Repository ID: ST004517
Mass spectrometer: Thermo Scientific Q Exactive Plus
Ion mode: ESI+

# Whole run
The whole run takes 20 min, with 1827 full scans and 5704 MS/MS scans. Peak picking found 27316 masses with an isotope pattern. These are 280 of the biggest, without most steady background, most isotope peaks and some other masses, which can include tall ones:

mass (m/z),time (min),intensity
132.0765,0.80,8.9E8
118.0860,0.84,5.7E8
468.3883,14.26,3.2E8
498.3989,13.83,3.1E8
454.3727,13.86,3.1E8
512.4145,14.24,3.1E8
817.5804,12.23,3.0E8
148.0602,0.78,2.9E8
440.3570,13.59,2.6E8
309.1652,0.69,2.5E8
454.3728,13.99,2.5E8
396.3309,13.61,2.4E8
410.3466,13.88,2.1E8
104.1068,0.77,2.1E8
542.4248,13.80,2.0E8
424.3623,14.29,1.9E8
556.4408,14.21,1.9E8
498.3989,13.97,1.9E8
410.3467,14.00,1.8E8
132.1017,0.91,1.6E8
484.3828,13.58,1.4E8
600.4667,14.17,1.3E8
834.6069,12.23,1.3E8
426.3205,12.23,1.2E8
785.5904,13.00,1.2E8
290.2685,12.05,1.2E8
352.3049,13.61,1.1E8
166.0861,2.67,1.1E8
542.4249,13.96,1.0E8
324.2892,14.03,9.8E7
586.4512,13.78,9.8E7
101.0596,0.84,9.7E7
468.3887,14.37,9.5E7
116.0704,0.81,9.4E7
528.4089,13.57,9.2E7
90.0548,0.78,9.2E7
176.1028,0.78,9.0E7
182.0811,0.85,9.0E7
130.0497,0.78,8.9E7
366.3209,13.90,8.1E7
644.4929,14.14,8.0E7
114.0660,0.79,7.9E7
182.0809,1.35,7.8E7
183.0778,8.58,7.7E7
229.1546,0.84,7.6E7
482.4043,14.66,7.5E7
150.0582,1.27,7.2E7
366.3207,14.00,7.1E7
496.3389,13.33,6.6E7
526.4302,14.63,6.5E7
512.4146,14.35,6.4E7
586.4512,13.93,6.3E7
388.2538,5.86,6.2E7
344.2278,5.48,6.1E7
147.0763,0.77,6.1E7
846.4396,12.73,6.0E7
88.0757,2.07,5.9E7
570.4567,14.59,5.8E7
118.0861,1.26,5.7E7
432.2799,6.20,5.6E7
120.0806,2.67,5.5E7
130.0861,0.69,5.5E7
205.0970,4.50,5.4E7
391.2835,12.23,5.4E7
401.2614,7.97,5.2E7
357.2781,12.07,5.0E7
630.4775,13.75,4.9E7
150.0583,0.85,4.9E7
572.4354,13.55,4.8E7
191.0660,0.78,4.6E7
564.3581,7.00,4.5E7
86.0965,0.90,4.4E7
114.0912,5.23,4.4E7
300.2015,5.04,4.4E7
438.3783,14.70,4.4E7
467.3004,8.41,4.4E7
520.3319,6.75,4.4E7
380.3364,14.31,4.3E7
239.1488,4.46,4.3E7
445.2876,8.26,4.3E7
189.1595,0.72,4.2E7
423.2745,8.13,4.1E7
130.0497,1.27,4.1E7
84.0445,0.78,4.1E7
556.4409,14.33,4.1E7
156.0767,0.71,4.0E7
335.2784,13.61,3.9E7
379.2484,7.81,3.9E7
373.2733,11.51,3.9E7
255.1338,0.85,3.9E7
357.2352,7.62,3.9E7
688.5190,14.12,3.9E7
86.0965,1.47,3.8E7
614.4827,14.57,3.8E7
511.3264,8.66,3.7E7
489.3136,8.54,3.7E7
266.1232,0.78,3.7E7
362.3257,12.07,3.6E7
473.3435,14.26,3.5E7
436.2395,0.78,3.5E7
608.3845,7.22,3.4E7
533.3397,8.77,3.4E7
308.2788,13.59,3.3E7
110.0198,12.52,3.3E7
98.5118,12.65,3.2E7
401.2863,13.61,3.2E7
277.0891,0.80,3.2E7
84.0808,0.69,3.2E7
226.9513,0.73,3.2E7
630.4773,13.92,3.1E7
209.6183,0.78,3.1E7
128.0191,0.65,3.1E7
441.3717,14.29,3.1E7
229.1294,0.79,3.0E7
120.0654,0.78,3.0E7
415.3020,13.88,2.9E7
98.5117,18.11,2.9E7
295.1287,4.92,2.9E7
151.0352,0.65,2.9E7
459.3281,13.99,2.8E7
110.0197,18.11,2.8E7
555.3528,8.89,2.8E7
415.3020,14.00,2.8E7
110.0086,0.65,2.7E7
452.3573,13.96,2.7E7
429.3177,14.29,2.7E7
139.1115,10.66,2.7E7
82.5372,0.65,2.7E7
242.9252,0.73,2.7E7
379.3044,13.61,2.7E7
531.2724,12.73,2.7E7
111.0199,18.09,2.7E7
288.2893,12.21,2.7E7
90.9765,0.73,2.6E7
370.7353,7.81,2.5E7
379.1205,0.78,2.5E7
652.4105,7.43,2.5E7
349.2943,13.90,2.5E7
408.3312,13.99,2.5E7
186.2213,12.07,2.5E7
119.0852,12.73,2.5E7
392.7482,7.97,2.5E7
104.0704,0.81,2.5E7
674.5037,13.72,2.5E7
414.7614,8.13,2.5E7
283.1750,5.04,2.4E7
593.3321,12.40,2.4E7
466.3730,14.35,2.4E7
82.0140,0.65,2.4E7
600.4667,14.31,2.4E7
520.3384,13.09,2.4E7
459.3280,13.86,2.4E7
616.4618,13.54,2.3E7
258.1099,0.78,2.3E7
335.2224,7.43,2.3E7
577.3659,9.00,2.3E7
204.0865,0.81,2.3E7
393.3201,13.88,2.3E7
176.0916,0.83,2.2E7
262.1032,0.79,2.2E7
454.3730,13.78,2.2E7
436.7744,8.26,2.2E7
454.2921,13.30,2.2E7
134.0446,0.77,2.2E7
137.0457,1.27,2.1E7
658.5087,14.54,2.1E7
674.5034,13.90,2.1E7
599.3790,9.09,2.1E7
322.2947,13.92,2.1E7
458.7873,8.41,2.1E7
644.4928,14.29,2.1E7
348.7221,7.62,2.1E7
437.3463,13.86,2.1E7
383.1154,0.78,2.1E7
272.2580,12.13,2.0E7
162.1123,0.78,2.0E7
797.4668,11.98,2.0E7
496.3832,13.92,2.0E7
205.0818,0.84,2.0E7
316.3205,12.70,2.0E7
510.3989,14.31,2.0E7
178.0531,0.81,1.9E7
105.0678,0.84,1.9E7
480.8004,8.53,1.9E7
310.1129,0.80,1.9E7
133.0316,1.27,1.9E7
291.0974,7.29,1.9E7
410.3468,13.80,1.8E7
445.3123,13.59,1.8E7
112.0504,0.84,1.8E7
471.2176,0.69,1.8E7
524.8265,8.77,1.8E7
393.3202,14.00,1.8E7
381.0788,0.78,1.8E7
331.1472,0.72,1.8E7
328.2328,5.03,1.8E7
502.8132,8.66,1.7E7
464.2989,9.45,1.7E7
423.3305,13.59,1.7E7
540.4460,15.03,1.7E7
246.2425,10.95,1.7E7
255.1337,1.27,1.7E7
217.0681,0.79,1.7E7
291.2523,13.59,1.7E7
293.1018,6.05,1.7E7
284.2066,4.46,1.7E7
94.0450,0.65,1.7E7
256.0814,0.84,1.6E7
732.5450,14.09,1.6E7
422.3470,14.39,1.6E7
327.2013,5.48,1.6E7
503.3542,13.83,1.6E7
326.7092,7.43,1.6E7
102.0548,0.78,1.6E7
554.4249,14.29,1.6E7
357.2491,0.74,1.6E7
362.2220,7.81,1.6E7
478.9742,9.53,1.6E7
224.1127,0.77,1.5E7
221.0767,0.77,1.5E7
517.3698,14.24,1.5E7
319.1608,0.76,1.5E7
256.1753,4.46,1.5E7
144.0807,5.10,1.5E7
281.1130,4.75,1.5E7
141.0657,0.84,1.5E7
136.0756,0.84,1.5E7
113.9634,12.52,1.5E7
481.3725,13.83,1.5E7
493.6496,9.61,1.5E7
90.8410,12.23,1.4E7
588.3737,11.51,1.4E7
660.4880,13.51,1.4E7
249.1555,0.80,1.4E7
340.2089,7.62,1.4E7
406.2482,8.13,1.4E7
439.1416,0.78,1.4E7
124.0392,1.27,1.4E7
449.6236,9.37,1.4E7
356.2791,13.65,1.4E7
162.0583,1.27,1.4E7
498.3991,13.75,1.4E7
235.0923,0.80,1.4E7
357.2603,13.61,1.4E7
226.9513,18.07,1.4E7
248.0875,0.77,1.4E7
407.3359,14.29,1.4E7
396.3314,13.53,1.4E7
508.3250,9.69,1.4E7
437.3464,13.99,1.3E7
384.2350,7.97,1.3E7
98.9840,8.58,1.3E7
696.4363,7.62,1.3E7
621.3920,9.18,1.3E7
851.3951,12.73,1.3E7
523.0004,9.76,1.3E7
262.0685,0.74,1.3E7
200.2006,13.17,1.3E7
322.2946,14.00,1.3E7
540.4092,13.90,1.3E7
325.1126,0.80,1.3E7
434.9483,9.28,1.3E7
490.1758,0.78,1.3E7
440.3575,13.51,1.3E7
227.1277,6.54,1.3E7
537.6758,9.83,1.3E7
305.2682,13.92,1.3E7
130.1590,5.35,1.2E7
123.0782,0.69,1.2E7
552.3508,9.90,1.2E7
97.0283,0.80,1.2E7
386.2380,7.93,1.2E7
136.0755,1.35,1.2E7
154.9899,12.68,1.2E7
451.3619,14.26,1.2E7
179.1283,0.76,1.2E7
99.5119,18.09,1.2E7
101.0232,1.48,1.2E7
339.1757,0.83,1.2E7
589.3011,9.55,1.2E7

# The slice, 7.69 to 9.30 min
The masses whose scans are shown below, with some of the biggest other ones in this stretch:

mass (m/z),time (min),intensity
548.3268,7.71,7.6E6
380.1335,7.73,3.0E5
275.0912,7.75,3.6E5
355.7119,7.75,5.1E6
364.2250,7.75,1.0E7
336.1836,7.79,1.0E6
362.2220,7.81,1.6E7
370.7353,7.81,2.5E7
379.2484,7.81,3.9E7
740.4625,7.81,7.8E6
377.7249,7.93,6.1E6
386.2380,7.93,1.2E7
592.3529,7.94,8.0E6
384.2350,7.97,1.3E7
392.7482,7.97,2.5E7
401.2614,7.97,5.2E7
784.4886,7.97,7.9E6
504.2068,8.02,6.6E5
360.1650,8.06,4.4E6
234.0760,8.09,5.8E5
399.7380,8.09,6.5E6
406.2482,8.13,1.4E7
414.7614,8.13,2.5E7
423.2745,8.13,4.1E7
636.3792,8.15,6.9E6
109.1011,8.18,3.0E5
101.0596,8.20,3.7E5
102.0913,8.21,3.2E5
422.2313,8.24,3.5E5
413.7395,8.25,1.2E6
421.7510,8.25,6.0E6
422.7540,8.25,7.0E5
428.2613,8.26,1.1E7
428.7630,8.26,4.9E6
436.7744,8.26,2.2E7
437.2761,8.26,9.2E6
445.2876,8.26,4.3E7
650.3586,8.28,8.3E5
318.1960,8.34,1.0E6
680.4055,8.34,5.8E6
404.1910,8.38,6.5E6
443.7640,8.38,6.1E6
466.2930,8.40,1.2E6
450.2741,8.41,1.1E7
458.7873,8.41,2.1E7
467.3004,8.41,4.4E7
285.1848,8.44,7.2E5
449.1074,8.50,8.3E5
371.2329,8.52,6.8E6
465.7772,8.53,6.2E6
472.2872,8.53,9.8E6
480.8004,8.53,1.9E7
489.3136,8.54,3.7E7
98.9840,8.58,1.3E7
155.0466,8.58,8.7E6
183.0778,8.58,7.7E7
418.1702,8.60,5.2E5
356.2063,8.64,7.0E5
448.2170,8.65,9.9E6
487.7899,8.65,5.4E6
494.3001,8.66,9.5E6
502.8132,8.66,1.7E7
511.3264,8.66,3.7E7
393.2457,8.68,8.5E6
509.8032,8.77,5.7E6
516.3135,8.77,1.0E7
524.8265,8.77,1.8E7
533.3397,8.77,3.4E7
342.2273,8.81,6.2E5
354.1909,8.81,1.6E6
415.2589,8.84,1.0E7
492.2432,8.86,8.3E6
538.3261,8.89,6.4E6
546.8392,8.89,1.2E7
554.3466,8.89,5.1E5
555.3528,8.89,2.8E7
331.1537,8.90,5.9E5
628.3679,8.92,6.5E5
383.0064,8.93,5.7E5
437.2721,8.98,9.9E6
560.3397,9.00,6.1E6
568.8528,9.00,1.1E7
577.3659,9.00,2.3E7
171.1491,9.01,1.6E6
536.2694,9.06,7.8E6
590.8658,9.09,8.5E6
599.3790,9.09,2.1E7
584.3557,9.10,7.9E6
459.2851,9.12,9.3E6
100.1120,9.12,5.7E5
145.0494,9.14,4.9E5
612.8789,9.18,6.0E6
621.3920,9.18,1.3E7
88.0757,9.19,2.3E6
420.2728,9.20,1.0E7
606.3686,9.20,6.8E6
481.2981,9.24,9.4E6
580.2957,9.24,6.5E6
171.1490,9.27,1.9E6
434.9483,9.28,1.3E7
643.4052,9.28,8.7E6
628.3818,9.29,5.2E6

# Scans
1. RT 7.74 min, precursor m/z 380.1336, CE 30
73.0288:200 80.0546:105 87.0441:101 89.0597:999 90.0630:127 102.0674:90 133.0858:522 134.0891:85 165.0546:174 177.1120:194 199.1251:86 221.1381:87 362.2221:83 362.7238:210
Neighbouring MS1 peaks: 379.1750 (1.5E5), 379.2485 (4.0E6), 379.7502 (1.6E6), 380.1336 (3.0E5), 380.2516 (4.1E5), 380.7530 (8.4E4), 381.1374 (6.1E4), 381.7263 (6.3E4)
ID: Best ion formula, uncertain: C18H22NO8+. Confidence 0.60. The spectrum may be mixed.
Peak formulas, by exact mass: 73.0288 = C3H5O2+; 87.0441 = C4H7O2+; 89.0597 = C4H9O2+; 165.0546 = C9H9O3+; 177.1120 = C8H17O4+

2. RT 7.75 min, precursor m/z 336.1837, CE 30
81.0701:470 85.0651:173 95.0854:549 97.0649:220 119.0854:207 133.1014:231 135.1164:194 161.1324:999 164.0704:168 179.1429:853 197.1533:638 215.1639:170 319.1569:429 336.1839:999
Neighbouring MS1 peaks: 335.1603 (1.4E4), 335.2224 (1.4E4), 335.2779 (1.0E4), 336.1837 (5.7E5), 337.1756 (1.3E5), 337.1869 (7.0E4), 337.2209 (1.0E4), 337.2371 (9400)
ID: The ion is C15H30NO5S+. Confidence 0.99.
Peak formulas, by exact mass: 81.0701 = C6H9+; 85.0651 = C5H9O+; 95.0854 = C7H11+; 97.0649 = C6H9O+; 119.0854 = C9H11+; 135.1164 = C10H15+; 161.1324 = C12H17+; 164.0704 = C9H10NO2+; 179.1429 = C12H19O+; 197.1533 = C12H21O2+ loss of C3H9NO3S; 215.1639 = C12H23O3+ loss of C3H7NO2S; 319.1569 = C15H27O5S+ loss of NH3; 336.1839 = precursor

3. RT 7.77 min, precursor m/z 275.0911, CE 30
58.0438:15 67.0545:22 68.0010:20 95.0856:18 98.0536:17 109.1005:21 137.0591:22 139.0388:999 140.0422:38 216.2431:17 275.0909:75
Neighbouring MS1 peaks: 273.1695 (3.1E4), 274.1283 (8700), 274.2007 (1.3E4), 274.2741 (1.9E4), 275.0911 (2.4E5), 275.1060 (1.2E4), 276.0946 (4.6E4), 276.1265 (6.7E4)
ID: Likely formula C15H14O5 ([M+H]+, ion C15H15O5+). Confidence 0.94.
Peak formulas, by exact mass: 139.0388 = C7H7O3+ loss of C8H8O2; 275.0909 = precursor

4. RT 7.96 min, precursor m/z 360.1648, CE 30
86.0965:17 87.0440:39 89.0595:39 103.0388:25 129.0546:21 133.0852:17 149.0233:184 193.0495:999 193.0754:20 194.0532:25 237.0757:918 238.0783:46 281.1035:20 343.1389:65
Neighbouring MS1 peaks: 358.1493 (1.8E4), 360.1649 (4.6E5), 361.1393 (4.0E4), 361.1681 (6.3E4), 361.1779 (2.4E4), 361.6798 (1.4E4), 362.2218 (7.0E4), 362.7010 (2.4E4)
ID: Likely formula C16H22O8 ([M+NH4]+, ion C16H26NO8+). Confidence 1.00. Likely class: Benzene and substituted derivatives.
Chance of each structure for C16H22O8 [M+NH4]+: O=C(OCCO)c1ccc(C(=O)OCCOCCOCCO)cc1, p=0.45; bis[2-(2-hydroxyethoxy)ethyl] benzene-1,4-dicarboxylate, O=C(OCCOCCO)c1ccc(C(=O)OCCOCCO)cc1, p=0.22; bis[2-(2-hydroxyethoxy)ethyl] benzene-1,2-dicarboxylate, O=C(OCCOCCO)c1ccccc1C(=O)OCCOCCO, p=0.07; bis[2-(2-hydroxyethoxy)ethyl] benzene-1,3-dicarboxylate, O=C(OCCOCCO)c1cccc(C(=O)OCCOCCO)c1, p=0.05; none of these, p=0.21
Peak formulas, by exact mass: 149.0233 = C8H5O3+; 193.0495 = C10H9O4+; 343.1389 = C16H23O8+ loss of NH3

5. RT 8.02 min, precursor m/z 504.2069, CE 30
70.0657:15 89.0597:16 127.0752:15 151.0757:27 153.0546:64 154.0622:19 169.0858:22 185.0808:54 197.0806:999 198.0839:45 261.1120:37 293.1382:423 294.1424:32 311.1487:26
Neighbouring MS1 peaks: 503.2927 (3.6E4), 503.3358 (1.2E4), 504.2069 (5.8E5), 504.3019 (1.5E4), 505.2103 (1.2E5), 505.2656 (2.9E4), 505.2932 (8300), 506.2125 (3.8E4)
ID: Likely formula C22H30O12 ([M+NH4]+, ion C22H34NO12+). Confidence 0.98.
Peak formulas, by exact mass: 153.0546 = C8H9O3+; 185.0808 = C9H13O4+; 197.0806 = C10H13O4+; 293.1382 = C16H21O5+

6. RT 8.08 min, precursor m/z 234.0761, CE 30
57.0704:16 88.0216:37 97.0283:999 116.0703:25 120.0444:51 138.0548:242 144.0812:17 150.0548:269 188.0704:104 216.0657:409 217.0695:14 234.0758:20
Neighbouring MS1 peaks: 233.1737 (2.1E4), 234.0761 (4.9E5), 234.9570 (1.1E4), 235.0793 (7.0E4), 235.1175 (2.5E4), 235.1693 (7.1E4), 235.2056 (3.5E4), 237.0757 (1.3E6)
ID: Likely formula C12H11NO4 ([M+H]+, ion C12H12NO4+). Confidence 0.97.
Chance of each structure for C12H11NO4 [M+H]+: O=C(O)c1ccc(NCc2ccc(O)o2)cc1 (in silico), p=0.12; none of these, p=0.88
Peak formulas, by exact mass: 97.0283 = C5H5O2+ loss of C7H7NO2; 120.0444 = C7H6NO+ loss of C5H6O3; 138.0548 = C7H8NO2+ loss of C5H4O2; 150.0548 = C8H8NO2+ loss of C4H4O2; 188.0704 = C11H10NO2+ loss of CH2O2; 216.0657 = C12H10NO3+ loss of H2O; 234.0758 = precursor

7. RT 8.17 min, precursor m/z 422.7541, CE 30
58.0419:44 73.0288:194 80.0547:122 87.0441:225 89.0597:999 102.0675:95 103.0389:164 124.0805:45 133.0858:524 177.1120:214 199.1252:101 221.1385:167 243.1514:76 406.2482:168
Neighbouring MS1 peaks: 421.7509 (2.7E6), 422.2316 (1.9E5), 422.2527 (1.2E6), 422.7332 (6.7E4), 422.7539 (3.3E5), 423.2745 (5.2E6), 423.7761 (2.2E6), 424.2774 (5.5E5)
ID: Small ions: 103.0389 C4H7O3+, 89.0597 C4H9O2+, 87.0441 C4H7O2+, 73.0288 C3H5O2+. Often a marker: 89.0597 (polyethylene glycol unit); isomers are possible. Formula: undetermined. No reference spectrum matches. The spectrum may be mixed.

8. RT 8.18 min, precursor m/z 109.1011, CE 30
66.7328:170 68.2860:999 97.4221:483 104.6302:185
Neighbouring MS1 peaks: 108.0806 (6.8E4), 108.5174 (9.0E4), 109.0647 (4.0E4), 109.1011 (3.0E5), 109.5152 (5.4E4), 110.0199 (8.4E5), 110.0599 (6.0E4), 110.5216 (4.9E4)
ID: The ion is C8H13+. May be an in-source fragment. Some main peaks are unassigned, so the spectrum may be mixed.

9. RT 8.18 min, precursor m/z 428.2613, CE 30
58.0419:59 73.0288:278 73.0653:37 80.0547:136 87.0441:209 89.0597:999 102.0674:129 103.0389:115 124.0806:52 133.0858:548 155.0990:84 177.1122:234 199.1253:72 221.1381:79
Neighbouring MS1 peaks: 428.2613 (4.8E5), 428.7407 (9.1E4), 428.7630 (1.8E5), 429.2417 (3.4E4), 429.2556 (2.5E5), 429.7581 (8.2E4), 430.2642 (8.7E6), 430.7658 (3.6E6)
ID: Likely multiply charged ion. Another ion of the same compound would help confirm this. Confidence 0.90.

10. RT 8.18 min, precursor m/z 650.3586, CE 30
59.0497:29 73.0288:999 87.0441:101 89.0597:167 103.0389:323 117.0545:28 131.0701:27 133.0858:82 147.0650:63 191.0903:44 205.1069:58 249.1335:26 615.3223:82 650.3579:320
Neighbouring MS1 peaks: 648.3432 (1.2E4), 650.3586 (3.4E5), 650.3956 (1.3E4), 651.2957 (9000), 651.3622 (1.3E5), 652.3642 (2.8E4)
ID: Likely formula C27H52O16 ([M+NH4]+, ion C27H56NO16+). Confidence 0.89.
Chance of each structure for C27H52O16 [M+NH4]+: COC(=O)COCCOCCOCCOCCOCCOCCOCCOCCOCCOCCOCCOCC(=O)O, p=0.15; O=COCCOCCOCCOCCOCCOCCOCCOCCOCCOCCOCCOCCOCC(=O)O (in silico), p=0.12; none of these, p=0.73
Peak formulas, by exact mass: 73.0288 = C3H5O2+; 87.0441 = C4H7O2+; 89.0597 = C4H9O2+; 103.0389 = C4H7O3+; 147.0650 = C6H11O4+; 191.0903 = C8H15O5+; 205.1069 = C9H17O5+; 615.3223 = C27H51O15+ loss of H2O + NH3; 650.3579 = precursor

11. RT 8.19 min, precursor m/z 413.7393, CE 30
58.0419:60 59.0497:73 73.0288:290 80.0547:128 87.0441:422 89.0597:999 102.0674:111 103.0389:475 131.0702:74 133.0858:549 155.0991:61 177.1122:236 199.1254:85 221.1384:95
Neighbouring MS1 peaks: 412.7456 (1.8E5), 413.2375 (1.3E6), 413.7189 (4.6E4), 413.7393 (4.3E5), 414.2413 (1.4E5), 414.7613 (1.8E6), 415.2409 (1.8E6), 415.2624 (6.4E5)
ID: Small ions: 131.0702 C6H11O3+, 103.0389 C4H7O3+, 89.0597 C4H9O2+, 87.0441 C4H7O2+, 73.0288 C3H5O2+, 59.0497 C3H7O+. Often a marker: 89.0597 (polyethylene glycol unit); isomers are possible. Formula: undetermined. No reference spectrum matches. The spectrum may be mixed.

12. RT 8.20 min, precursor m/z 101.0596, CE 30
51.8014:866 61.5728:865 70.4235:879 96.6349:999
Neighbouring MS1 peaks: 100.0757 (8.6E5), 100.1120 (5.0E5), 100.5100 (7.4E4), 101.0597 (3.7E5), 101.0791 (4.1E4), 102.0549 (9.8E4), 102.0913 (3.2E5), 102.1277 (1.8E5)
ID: Best ion formula, uncertain: C5H9O2+. This scan alone may not settle the call. Some main peaks are unassigned, so the spectrum may be mixed.

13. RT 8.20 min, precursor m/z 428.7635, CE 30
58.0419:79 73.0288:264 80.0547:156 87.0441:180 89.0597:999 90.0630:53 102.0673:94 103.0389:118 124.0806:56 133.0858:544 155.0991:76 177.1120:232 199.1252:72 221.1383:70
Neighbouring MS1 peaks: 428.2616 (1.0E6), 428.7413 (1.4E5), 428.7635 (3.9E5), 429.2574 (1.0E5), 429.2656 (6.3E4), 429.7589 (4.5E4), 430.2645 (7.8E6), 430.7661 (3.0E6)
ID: Small ions: 103.0389 C4H7O3+, 89.0597 C4H9O2+, 87.0441 C4H7O2+, 73.0288 C3H5O2+. Often a marker: 89.0597 (polyethylene glycol unit); isomers are possible. Formula: undetermined. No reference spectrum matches. The spectrum may be mixed.

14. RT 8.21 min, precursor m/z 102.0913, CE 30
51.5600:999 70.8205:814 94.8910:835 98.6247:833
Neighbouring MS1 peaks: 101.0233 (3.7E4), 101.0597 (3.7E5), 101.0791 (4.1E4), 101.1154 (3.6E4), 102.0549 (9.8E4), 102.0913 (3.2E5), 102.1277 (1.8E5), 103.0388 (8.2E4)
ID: Best ion formula, uncertain: C5H12NO+. Another ion of the same compound would help confirm this. Some main peaks are unassigned, so the spectrum may be mixed.

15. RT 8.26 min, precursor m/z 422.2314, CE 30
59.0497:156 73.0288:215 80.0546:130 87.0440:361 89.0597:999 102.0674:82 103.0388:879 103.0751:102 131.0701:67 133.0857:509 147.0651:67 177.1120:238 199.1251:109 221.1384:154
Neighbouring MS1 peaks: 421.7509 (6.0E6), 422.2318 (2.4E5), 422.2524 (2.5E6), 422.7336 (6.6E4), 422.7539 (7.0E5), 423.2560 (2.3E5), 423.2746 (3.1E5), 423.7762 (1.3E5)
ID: Small ions: 147.0651 C6H11O4+, 131.0701 C6H11O3+, 103.0751 C5H11O2+, 103.0388 C4H7O3+, 89.0597 C4H9O2+, 87.0440 C4H7O2+, 73.0288 C3H5O2+, 59.0497 C3H7O+. Often a marker: 89.0597 (polyethylene glycol unit); isomers are possible. Candidate ion formulas, none certain: C19H37NO7P+, score 0.10. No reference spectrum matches. The spectrum may be mixed.

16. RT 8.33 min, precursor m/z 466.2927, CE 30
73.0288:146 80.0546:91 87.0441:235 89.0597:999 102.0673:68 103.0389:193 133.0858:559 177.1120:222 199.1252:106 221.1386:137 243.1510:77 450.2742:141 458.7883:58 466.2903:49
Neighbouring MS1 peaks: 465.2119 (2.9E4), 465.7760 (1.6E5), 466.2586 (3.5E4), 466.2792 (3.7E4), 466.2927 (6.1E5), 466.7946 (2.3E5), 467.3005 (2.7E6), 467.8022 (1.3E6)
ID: Small ions: 103.0389 C4H7O3+, 89.0597 C4H9O2+, 87.0441 C4H7O2+, 73.0288 C3H5O2+. Often a marker: 89.0597 (polyethylene glycol unit); isomers are possible. Formula: undetermined. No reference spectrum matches.

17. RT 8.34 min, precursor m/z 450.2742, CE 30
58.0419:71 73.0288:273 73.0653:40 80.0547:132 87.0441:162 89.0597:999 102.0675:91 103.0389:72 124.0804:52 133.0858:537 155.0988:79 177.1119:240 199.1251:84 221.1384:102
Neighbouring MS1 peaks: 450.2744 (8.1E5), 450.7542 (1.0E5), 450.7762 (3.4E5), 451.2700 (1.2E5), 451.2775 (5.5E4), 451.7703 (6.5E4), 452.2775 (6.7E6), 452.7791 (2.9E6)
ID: Likely multiply charged ion. Another ion of the same compound would help confirm this. Confidence 0.90.

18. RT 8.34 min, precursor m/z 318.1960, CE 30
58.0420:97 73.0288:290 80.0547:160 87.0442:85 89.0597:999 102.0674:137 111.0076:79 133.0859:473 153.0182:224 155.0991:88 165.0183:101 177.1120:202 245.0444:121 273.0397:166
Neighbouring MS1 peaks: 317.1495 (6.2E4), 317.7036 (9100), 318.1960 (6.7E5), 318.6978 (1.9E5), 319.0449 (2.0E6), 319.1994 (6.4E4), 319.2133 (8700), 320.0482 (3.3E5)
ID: Small ions: 111.0076 C5H3O3+, 89.0597 C4H9O2+, 87.0442 C4H7O2+, 73.0288 C3H5O2+. Often a marker: 89.0597 (polyethylene glycol unit); isomers are possible. Formula: undetermined. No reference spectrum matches.

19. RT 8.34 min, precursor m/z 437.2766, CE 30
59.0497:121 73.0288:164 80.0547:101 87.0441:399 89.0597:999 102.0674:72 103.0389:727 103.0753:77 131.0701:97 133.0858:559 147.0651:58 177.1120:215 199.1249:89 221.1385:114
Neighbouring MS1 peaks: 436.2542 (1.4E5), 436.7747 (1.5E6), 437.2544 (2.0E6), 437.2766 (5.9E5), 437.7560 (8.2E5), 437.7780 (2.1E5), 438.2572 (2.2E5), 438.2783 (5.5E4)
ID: Small ions: 147.0651 C6H11O4+, 131.0701 C6H11O3+, 103.0753 C5H11O2+, 103.0389 C4H7O3+, 89.0597 C4H9O2+, 87.0441 C4H7O2+, 73.0288 C3H5O2+, 59.0497 C3H7O+. Often a marker: 89.0597 (polyethylene glycol unit); isomers are possible. Formula: undetermined. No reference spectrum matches. The spectrum may be mixed.

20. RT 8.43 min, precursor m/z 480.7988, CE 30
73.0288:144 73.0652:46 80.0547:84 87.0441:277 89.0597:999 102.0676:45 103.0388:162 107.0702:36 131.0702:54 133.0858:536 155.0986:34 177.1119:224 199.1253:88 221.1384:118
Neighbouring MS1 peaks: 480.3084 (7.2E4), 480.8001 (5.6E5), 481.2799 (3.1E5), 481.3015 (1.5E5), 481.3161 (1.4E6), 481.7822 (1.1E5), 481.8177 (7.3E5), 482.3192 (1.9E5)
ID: Likely multiply charged ion. Another ion of the same compound would help confirm this. Confidence 0.90. The spectrum may be mixed.

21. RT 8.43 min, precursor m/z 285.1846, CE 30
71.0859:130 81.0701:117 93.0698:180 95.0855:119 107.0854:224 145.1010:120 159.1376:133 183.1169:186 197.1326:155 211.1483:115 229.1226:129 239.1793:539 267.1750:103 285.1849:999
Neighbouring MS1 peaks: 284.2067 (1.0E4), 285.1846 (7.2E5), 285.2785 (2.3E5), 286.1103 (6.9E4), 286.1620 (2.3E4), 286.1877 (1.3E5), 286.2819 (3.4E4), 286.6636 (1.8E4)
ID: The ion is C19H25O2+. Confidence 1.00.
Peak formulas, by exact mass: 71.0859 = C5H11+; 81.0701 = C6H9+; 93.0698 = C7H9+ loss of C12H16O2; 95.0855 = C7H11+ loss of C12H14O2; 107.0854 = C8H11+ loss of C11H14O2; 145.1010 = C11H13+ loss of C8H12O2; 159.1376 = C9H19O2+ loss of C10H6; 183.1169 = C14H15+ loss of C5H10O2; 197.1326 = C15H17+ loss of C4H8O2; 211.1483 = C16H19+ loss of C3H6O2; 229.1226 = C15H17O2+ loss of C4H8; 239.1793 = C18H23+ loss of CH2O2; 267.1750 = C19H23O+ loss of H2O; 285.1849 = precursor

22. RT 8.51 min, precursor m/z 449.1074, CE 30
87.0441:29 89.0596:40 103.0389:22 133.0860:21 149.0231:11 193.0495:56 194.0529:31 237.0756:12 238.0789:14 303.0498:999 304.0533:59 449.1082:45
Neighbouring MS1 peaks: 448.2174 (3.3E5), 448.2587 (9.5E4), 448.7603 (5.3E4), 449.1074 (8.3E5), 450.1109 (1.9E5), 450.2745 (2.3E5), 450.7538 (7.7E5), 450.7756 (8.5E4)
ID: The ion is C21H21O11+. Confidence 1.00.
Peak formulas, by exact mass: 89.0596 = C4H9O2+; 193.0495 = C10H9O4+; 303.0498 = C15H11O7+ loss of C6H10O4; 449.1082 = precursor

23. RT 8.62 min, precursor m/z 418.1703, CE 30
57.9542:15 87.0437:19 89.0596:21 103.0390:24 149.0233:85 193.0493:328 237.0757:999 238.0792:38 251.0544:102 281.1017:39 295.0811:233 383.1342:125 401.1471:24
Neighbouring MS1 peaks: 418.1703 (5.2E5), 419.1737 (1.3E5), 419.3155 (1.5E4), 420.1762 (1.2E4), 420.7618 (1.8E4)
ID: Likely formula C18H24O10 ([M+NH4]+, ion C18H28NO10+). Confidence 0.99.
Peak formulas, by exact mass: 149.0233 = C8H5O3+; 193.0493 = C10H9O4+; 237.0757 = C12H13O5+ loss of C6H15NO5; 383.1342 = C18H23O9+ loss of H2O + NH3

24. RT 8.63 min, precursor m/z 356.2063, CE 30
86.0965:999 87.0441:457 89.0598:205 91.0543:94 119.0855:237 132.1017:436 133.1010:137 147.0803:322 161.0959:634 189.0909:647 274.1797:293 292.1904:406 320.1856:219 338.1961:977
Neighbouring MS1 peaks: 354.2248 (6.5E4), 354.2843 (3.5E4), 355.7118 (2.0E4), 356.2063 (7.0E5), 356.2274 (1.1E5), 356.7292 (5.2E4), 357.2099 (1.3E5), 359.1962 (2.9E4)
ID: The ion is C18H30NO6+. Confidence 1.00.
Peak formulas, by exact mass: 86.0965 = C5H12N+; 87.0441 = C4H7O2+; 89.0598 = C4H9O2+; 91.0543 = C7H7+; 119.0855 = C9H11+; 132.1017 = C6H14NO2+; 147.0803 = C10H11O+; 161.0959 = C11H13O+ loss of C7H17NO5; 189.0909 = C12H13O2+; 274.1797 = C17H24NO2+; 292.1904 = C17H26NO3+ loss of CH2O2 + H2O; 320.1856 = C18H26NO4+ loss of 2 H2O; 338.1961 = C18H28NO5+ loss of H2O

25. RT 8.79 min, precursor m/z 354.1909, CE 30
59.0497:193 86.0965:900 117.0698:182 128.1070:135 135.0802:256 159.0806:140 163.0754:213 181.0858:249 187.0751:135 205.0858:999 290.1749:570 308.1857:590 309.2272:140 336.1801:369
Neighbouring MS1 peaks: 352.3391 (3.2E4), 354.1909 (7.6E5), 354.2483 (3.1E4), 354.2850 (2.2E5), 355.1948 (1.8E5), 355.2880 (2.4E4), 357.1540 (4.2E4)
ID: Likely formula C18H27NO6 ([M+H]+, ion C18H28NO6+). Confidence 0.94.
Chance of each structure for C18H27NO6 [M+H]+: CCC(C)C(NC(=O)CC1CCC(=O)C1CC=CCC(=O)O)C(=O)O, p=0.47; none of these, p=0.53
Peak formulas, by exact mass: 59.0497 = C3H7O+; 86.0965 = C5H12N+; 117.0698 = C9H9+; 128.1070 = C7H14NO+; 135.0802 = C9H11O+; 159.0806 = C11H11O+ loss of C7H17NO5; 163.0754 = C10H11O2+ loss of C8H17NO4; 181.0858 = C10H13O3+ loss of C8H15NO3; 187.0751 = C12H11O2+; 205.0858 = C12H13O3+ loss of C6H15NO3; 290.1749 = C17H24NO3+ loss of CH2O2 + H2O; 308.1857 = C17H26NO4+ loss of CH2O2; 336.1801 = C18H26NO5+ loss of H2O

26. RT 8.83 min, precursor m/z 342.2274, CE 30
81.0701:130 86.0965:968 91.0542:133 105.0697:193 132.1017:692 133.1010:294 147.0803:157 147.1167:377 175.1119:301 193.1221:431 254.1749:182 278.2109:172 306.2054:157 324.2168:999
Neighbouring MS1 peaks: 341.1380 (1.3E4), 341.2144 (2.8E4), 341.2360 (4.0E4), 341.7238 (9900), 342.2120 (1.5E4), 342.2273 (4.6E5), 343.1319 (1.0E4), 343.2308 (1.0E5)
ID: [M+H]+ of C18H31NO5; a weak lead is CCC(C)C(NC(=O)CC1CCC(=O)C1CCCCCO)C(=O)O or something close to it. Confidence 0.51.
Chance of each structure for C18H31NO5 [M+H]+: CCC(C)C(NC(=O)CC1CCC(=O)C1CCCCCO)C(=O)O, p=0.36; none of these, p=0.64
Peak formulas, by exact mass: 81.0701 = C6H9+; 86.0965 = C5H12N+; 91.0542 = C7H7+; 105.0697 = C8H9+; 132.1017 = C6H14NO2+; 147.0803 = C10H11O+; 147.1167 = C11H15+ loss of C7H17NO5; 175.1119 = C12H15O+; 193.1221 = C12H17O2+ loss of C6H15NO3; 254.1749 = C14H24NO3+ loss of C4H8O2; 278.2109 = C17H28NO2+ loss of CH2O2 + H2O; 306.2054 = C18H28NO3+ loss of 2 H2O; 324.2168 = C18H30NO4+ loss of H2O

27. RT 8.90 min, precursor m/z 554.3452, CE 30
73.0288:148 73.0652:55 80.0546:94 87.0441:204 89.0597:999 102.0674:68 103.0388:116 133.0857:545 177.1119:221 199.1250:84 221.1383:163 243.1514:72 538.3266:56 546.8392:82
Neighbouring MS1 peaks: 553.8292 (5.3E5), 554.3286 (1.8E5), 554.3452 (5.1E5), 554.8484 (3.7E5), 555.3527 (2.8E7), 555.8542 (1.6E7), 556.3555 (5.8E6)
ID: Small ions: 103.0388 C4H7O3+, 89.0597 C4H9O2+, 87.0441 C4H7O2+, 73.0652 C4H9O+, 73.0288 C3H5O2+. Often a marker: 89.0597 (polyethylene glycol unit); isomers are possible. Formula: undetermined. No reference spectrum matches. The spectrum may be mixed.

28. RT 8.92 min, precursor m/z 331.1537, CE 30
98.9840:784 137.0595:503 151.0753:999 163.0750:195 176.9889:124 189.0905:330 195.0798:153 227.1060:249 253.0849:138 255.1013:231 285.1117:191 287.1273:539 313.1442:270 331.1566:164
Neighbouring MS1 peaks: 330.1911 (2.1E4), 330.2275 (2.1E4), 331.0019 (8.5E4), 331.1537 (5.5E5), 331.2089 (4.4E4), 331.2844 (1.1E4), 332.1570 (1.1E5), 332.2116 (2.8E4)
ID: Likely formula C19H22O5 ([M+H]+, ion C19H23O5+). Confidence 0.85.
Peak formulas, by exact mass: 137.0595 = C8H9O2+ loss of C11H14O3; 151.0753 = C9H11O2+ loss of C10H12O3; 163.0750 = C10H11O2+ loss of C9H12O3; 189.0905 = C12H13O2+ loss of C7H10O3; 195.0798 = C14H11O+ loss of C5H12O4; 227.1060 = C15H15O2+ loss of C4H8O3; 253.0849 = C16H13O3+; 255.1013 = C16H15O3+ loss of C3H8O2; 285.1117 = C17H17O4+ loss of C2H6O; 287.1273 = C17H19O4+ loss of C2H4O; 313.1442 = C19H21O4+ loss of H2O; 331.1566 = precursor

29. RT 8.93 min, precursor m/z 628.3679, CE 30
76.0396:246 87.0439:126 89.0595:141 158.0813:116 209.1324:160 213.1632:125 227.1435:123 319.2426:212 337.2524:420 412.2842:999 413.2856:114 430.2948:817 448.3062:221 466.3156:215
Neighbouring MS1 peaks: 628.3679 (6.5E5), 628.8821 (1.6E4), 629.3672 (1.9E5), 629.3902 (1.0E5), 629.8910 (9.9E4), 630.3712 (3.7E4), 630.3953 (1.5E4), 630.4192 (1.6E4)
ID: Likely formula C32H53NO11 ([M+H]+, ion C32H54NO11+). Confidence 0.95.
Chance of each structure for C32H53NO11 [M+H]+: CC(CCC(=O)NCC(=O)O)C1CCC2C3C(O)CC4CC(OC5OC(CO)C(O)C(O)C5O)CCC4(C)C3CC(O)C12C (in silico), p=0.08; CC(CCC(=O)NCC(=O)O)C1CCC2C3C(O)CC4CC(O)CCC4(C)C3CC(OC3OC(CO)C(O)C(O)C3O)C12C (in silico), p=0.03; none of these, p=0.89
Peak formulas, by exact mass: 76.0396 = C2H6NO2+; 87.0439 = C4H7O2+; 89.0595 = C4H9O2+; 158.0813 = C7H12NO3+; 209.1324 = C16H17+; 213.1632 = C16H21+; 227.1435 = C16H19O+; 319.2426 = C24H31+; 337.2524 = C24H33O+; 430.2948 = C26H40NO4+ loss of C6H14O7; 448.3062 = C26H42NO5+ loss of C6H12O6; 466.3156 = C26H44NO6+ loss of C6H10O5

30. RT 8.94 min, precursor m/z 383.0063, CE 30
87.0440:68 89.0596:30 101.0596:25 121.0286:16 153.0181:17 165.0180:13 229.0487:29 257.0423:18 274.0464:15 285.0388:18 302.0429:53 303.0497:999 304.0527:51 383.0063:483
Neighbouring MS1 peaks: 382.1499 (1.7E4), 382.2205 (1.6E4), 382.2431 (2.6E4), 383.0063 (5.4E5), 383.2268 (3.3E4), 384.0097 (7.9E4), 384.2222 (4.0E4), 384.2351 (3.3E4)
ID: The ion is C15H11O10S+. Confidence 0.99.
Peak formulas, by exact mass: 303.0497 = C15H11O7+ loss of SO3; 383.0063 = precursor

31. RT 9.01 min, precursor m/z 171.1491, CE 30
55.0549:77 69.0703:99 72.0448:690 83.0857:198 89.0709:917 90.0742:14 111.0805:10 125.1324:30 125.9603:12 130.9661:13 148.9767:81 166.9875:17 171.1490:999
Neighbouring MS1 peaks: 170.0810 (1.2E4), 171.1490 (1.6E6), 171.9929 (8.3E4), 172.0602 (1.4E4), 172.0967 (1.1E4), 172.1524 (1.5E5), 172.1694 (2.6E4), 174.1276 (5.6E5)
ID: Likely formula C9H18N2O ([M+H]+, ion C9H19N2O+). Confidence 0.90.
Chance of each structure for C9H18N2O [M+H]+: 3-Cyclohexyl-1,1-dimethylurea, CN(C)C(=O)NC1CCCCC1, p=0.28; none of these, p=0.72
Peak formulas, by exact mass: 55.0549 = C4H7+ loss of C5H12N2O; 69.0703 = C5H9+ loss of C4H10N2O; 72.0448 = C3H6NO+ loss of C6H13N; 83.0857 = C6H11+ loss of C3H8N2O; 89.0709 = C3H9N2O+ loss of C6H10; 171.1490 = precursor

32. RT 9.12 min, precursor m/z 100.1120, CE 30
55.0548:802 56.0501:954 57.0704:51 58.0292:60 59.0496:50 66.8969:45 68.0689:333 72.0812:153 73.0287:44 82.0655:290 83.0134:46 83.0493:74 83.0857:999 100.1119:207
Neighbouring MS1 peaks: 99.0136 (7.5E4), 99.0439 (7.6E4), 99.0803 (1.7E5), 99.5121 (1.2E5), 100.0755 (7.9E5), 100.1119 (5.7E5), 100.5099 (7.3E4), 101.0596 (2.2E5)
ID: Likely formula C6H13N ([M+H]+, ion C6H14N+). Confidence 0.98.
Chance of each structure for C6H13N [M+H]+: Cyclohexylamine, NC1CCCCC1, p=0.44; none of these, p=0.56
Peak formulas, by exact mass: 55.0548 = C4H7+ loss of C2H7N; 56.0501 = C3H6N+ loss of C3H8; 57.0704 = C4H9+ loss of C2H5N; 72.0812 = C4H10N+ loss of C2H4; 83.0857 = C6H11+ loss of NH3; 100.1119 = precursor

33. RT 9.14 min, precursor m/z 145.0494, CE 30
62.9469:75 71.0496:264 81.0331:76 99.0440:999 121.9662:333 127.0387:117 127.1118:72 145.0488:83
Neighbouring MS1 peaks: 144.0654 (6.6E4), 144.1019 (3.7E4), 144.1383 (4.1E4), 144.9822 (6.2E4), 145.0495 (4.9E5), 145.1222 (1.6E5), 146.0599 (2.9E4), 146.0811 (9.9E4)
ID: The ion is C6H9O4+. Confidence 1.00.
Peak formulas, by exact mass: 71.0496 = C4H7O+ loss of C2H2O3; 81.0331 = C5H5O+ loss of CH2O2 + H2O; 99.0440 = C5H7O2+ loss of CH2O2; 127.0387 = C6H7O3+ loss of H2O; 145.0488 = precursor

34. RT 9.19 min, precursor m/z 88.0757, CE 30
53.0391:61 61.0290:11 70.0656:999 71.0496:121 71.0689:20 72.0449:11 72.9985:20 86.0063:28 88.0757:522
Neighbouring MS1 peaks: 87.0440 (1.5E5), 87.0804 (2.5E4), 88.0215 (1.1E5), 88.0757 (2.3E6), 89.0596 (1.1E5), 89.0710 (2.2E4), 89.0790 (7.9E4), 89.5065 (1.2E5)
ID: Likely formula C4H9NO ([M+H]+, ion C4H10NO+). Confidence 0.96.
Chance of each structure for C4H9NO [M+H]+: 3-iminobutan-2-ol, CC(=N)C(C)O, p=0.13; 4-iminobutan-2-ol, CC(O)CC=N, p=0.08; 4-iminobutan-1-ol, N=CCCCO, p=0.05; none of these, p=0.74
Peak formulas, by exact mass: 53.0391 = C4H5+ loss of H2O + NH3; 70.0656 = C4H8N+ loss of H2O; 71.0496 = C4H7O+ loss of NH3; 88.0757 = precursor

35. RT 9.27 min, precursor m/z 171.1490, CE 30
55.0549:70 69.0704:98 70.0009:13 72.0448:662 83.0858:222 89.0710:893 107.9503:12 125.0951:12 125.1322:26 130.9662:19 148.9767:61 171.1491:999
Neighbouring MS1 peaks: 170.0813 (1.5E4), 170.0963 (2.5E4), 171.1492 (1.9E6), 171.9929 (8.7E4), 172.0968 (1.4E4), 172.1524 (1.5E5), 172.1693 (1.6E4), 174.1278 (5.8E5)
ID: Likely formula C9H18N2O ([M+H]+, ion C9H19N2O+). Confidence 0.90.
Chance of each structure for C9H18N2O [M+H]+: 3-Cyclohexyl-1,1-dimethylurea, CN(C)C(=O)NC1CCCCC1, p=0.28; none of these, p=0.72
Peak formulas, by exact mass: 55.0549 = C4H7+ loss of C5H12N2O; 69.0704 = C5H9+ loss of C4H10N2O; 72.0448 = C3H6NO+ loss of C6H13N; 83.0858 = C6H11+ loss of C3H8N2O; 89.0710 = C3H9N2O+ loss of C6H10; 171.1491 = precursor

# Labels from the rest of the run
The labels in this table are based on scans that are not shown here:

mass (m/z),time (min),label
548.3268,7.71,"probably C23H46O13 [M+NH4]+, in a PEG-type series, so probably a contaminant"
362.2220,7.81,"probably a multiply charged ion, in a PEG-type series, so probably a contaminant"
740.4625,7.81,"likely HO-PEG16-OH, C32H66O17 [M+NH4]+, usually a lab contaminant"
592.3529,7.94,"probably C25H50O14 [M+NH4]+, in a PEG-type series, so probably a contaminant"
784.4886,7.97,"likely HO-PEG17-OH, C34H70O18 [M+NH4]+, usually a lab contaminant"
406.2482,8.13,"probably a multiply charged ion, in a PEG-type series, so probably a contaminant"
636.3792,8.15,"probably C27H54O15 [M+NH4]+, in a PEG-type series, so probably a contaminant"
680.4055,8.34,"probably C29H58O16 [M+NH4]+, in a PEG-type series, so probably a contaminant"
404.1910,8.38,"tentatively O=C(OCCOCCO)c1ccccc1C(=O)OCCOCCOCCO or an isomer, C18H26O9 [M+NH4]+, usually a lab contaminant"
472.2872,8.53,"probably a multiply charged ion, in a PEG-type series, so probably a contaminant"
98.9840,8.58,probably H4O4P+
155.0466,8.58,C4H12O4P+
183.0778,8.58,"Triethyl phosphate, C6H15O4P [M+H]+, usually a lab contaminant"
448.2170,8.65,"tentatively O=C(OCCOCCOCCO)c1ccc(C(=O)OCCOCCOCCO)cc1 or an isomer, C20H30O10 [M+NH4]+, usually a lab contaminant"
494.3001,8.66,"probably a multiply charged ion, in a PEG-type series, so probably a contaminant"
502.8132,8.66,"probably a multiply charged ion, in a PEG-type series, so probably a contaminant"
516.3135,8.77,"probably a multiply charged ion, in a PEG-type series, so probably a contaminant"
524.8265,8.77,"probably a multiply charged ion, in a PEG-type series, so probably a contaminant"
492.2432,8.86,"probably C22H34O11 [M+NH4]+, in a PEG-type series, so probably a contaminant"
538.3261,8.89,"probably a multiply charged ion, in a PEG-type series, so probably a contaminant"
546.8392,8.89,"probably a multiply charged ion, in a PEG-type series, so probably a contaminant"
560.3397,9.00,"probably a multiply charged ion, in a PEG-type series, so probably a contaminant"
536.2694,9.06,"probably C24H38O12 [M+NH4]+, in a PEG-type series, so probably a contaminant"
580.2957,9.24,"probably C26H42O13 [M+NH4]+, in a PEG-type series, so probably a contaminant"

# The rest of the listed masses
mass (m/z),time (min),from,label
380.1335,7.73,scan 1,tentatively C18H22NO8+ (the spectrum may be mixed)
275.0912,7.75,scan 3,probably C15H14O5 [M+H]+
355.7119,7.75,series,"probably an ethoxylated polymer, in a series with steps of C2H4O"
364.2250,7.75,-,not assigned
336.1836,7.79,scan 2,C15H30NO5S+
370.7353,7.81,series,"probably an ethoxylated polymer, in a series with steps of C2H4O"
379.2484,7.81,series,"probably an ethoxylated polymer, in a series with steps of C2H4O"
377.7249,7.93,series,"probably an ethoxylated polymer, in a series with steps of C2H4O"
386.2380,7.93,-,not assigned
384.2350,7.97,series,"probably an ethoxylated polymer, in a series with steps of C2H4O"
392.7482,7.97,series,"probably an ethoxylated polymer, in a series with steps of C2H4O"
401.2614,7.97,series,"probably an ethoxylated polymer, in a series with steps of C2H4O"
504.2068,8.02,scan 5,probably C22H30O12 [M+NH4]+
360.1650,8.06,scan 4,"probably C16H22O8 [M+NH4]+, in a PEG-type series, so probably a contaminant"
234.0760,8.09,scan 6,probably C12H11NO4 [M+H]+
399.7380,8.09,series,"probably an ethoxylated polymer, in a series with steps of C2H4O"
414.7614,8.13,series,"probably an ethoxylated polymer, in a series with steps of C2H4O"
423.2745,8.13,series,"probably an ethoxylated polymer, in a series with steps of C2H4O"
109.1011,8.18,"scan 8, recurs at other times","probably C8H13+ (the spectrum may be mixed) (perhaps background, or a peak's tail)"
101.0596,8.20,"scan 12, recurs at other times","tentatively C5H9O2+ (the spectrum may be mixed) (perhaps background, or a peak's tail)"
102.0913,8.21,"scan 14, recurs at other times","tentatively C5H12NO+ (the spectrum may be mixed) (perhaps background, or a peak's tail)"
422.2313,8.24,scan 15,not assigned
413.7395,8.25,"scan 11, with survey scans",probably an isotope peak of 413.2377
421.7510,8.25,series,"probably an ethoxylated polymer, in a series with steps of C2H4O"
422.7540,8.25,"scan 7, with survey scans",probably an isotope peak of 421.7510
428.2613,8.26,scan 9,"probably a multiply charged ion, in a PEG-type series, so probably a contaminant"
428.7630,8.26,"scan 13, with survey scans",probably an isotope peak of 428.2613
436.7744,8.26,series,"probably an ethoxylated polymer, in a series with steps of C2H4O"
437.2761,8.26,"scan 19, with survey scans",probably an isotope peak of 436.7744
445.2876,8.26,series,"probably an ethoxylated polymer, in a series with steps of C2H4O"
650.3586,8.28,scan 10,probably C27H52O16 [M+NH4]+
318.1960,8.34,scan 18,not assigned
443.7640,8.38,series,"probably an ethoxylated polymer, in a series with steps of C2H4O"
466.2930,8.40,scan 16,not assigned
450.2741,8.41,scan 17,"probably a multiply charged ion, in a PEG-type series, so probably a contaminant"
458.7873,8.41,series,"probably an ethoxylated polymer, in a series with steps of C2H4O"
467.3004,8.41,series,"probably an ethoxylated polymer, in a series with steps of C2H4O"
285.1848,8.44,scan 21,C19H25O2+
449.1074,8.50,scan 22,C21H21O11+
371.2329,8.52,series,"probably an ethoxylated polymer, in a series with steps of C2H4O"
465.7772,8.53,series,"probably an ethoxylated polymer, in a series with steps of C2H4O"
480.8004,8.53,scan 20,"probably a multiply charged ion, in a PEG-type series, so probably a contaminant"
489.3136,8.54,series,"probably an ethoxylated polymer, in a series with steps of C2H4O"
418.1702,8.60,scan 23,probably C18H24O10 [M+NH4]+
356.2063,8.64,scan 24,C18H30NO6+
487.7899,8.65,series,"probably an ethoxylated polymer, in a series with steps of C2H4O"
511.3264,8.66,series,"probably an ethoxylated polymer, in a series with steps of C2H4O"
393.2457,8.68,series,"probably an ethoxylated polymer, in a series with steps of C2H4O"
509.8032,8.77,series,"probably an ethoxylated polymer, in a series with steps of C2H4O"
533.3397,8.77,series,"probably an ethoxylated polymer, in a series with steps of C2H4O"
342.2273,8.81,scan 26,"tentatively CCC(C)C(NC(=O)CC1CCC(=O)C1CCCCCO)C(=O)O or an isomer, C18H31NO5 [M+H]+"
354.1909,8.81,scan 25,probably C18H27NO6 [M+H]+
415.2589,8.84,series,"probably an ethoxylated polymer, in a series with steps of C2H4O"
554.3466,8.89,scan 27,not assigned
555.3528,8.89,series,"probably an ethoxylated polymer, in a series with steps of C2H4O"
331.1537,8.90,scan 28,probably C19H22O5 [M+H]+
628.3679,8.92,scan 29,probably C32H53NO11 [M+H]+
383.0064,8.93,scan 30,C15H11O10S+
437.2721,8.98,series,"probably an ethoxylated polymer, in a series with steps of C2H4O"
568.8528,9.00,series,"probably an ethoxylated polymer, in a series with steps of C2H4O"
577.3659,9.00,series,"probably an ethoxylated polymer, in a series with steps of C2H4O"
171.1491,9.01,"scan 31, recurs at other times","probably C9H18N2O [M+H]+ (perhaps background, or a peak's tail)"
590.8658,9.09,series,"probably an ethoxylated polymer, in a series with steps of C2H4O"
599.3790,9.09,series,"probably an ethoxylated polymer, in a series with steps of C2H4O"
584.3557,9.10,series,"probably an ethoxylated polymer, in a series with steps of C2H4O"
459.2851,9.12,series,"probably an ethoxylated polymer, in a series with steps of C2H4O"
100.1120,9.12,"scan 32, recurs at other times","probably C6H13N [M+H]+ (perhaps background, or a peak's tail)"
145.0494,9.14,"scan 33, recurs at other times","C6H9O4+ (perhaps background, or a peak's tail)"
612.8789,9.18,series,"probably an ethoxylated polymer, in a series with steps of C2H4O"
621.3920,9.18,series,"probably an ethoxylated polymer, in a series with steps of C2H4O"
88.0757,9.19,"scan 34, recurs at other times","probably C4H9NO [M+H]+ (perhaps background, or a peak's tail)"
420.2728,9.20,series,"probably an ethoxylated polymer, in a series with steps of C2H4O"
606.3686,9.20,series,"probably an ethoxylated polymer, in a series with steps of C2H4O"
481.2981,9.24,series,"probably an ethoxylated polymer, in a series with steps of C2H4O"
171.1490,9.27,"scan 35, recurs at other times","probably C9H18N2O [M+H]+ (perhaps background, or a peak's tail)"
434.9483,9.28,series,"probably an ethoxylated polymer, in a series with steps of C2H4O"
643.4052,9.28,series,"probably an ethoxylated polymer, in a series with steps of C2H4O"
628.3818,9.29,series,"probably an ethoxylated polymer, in a series with steps of C2H4O"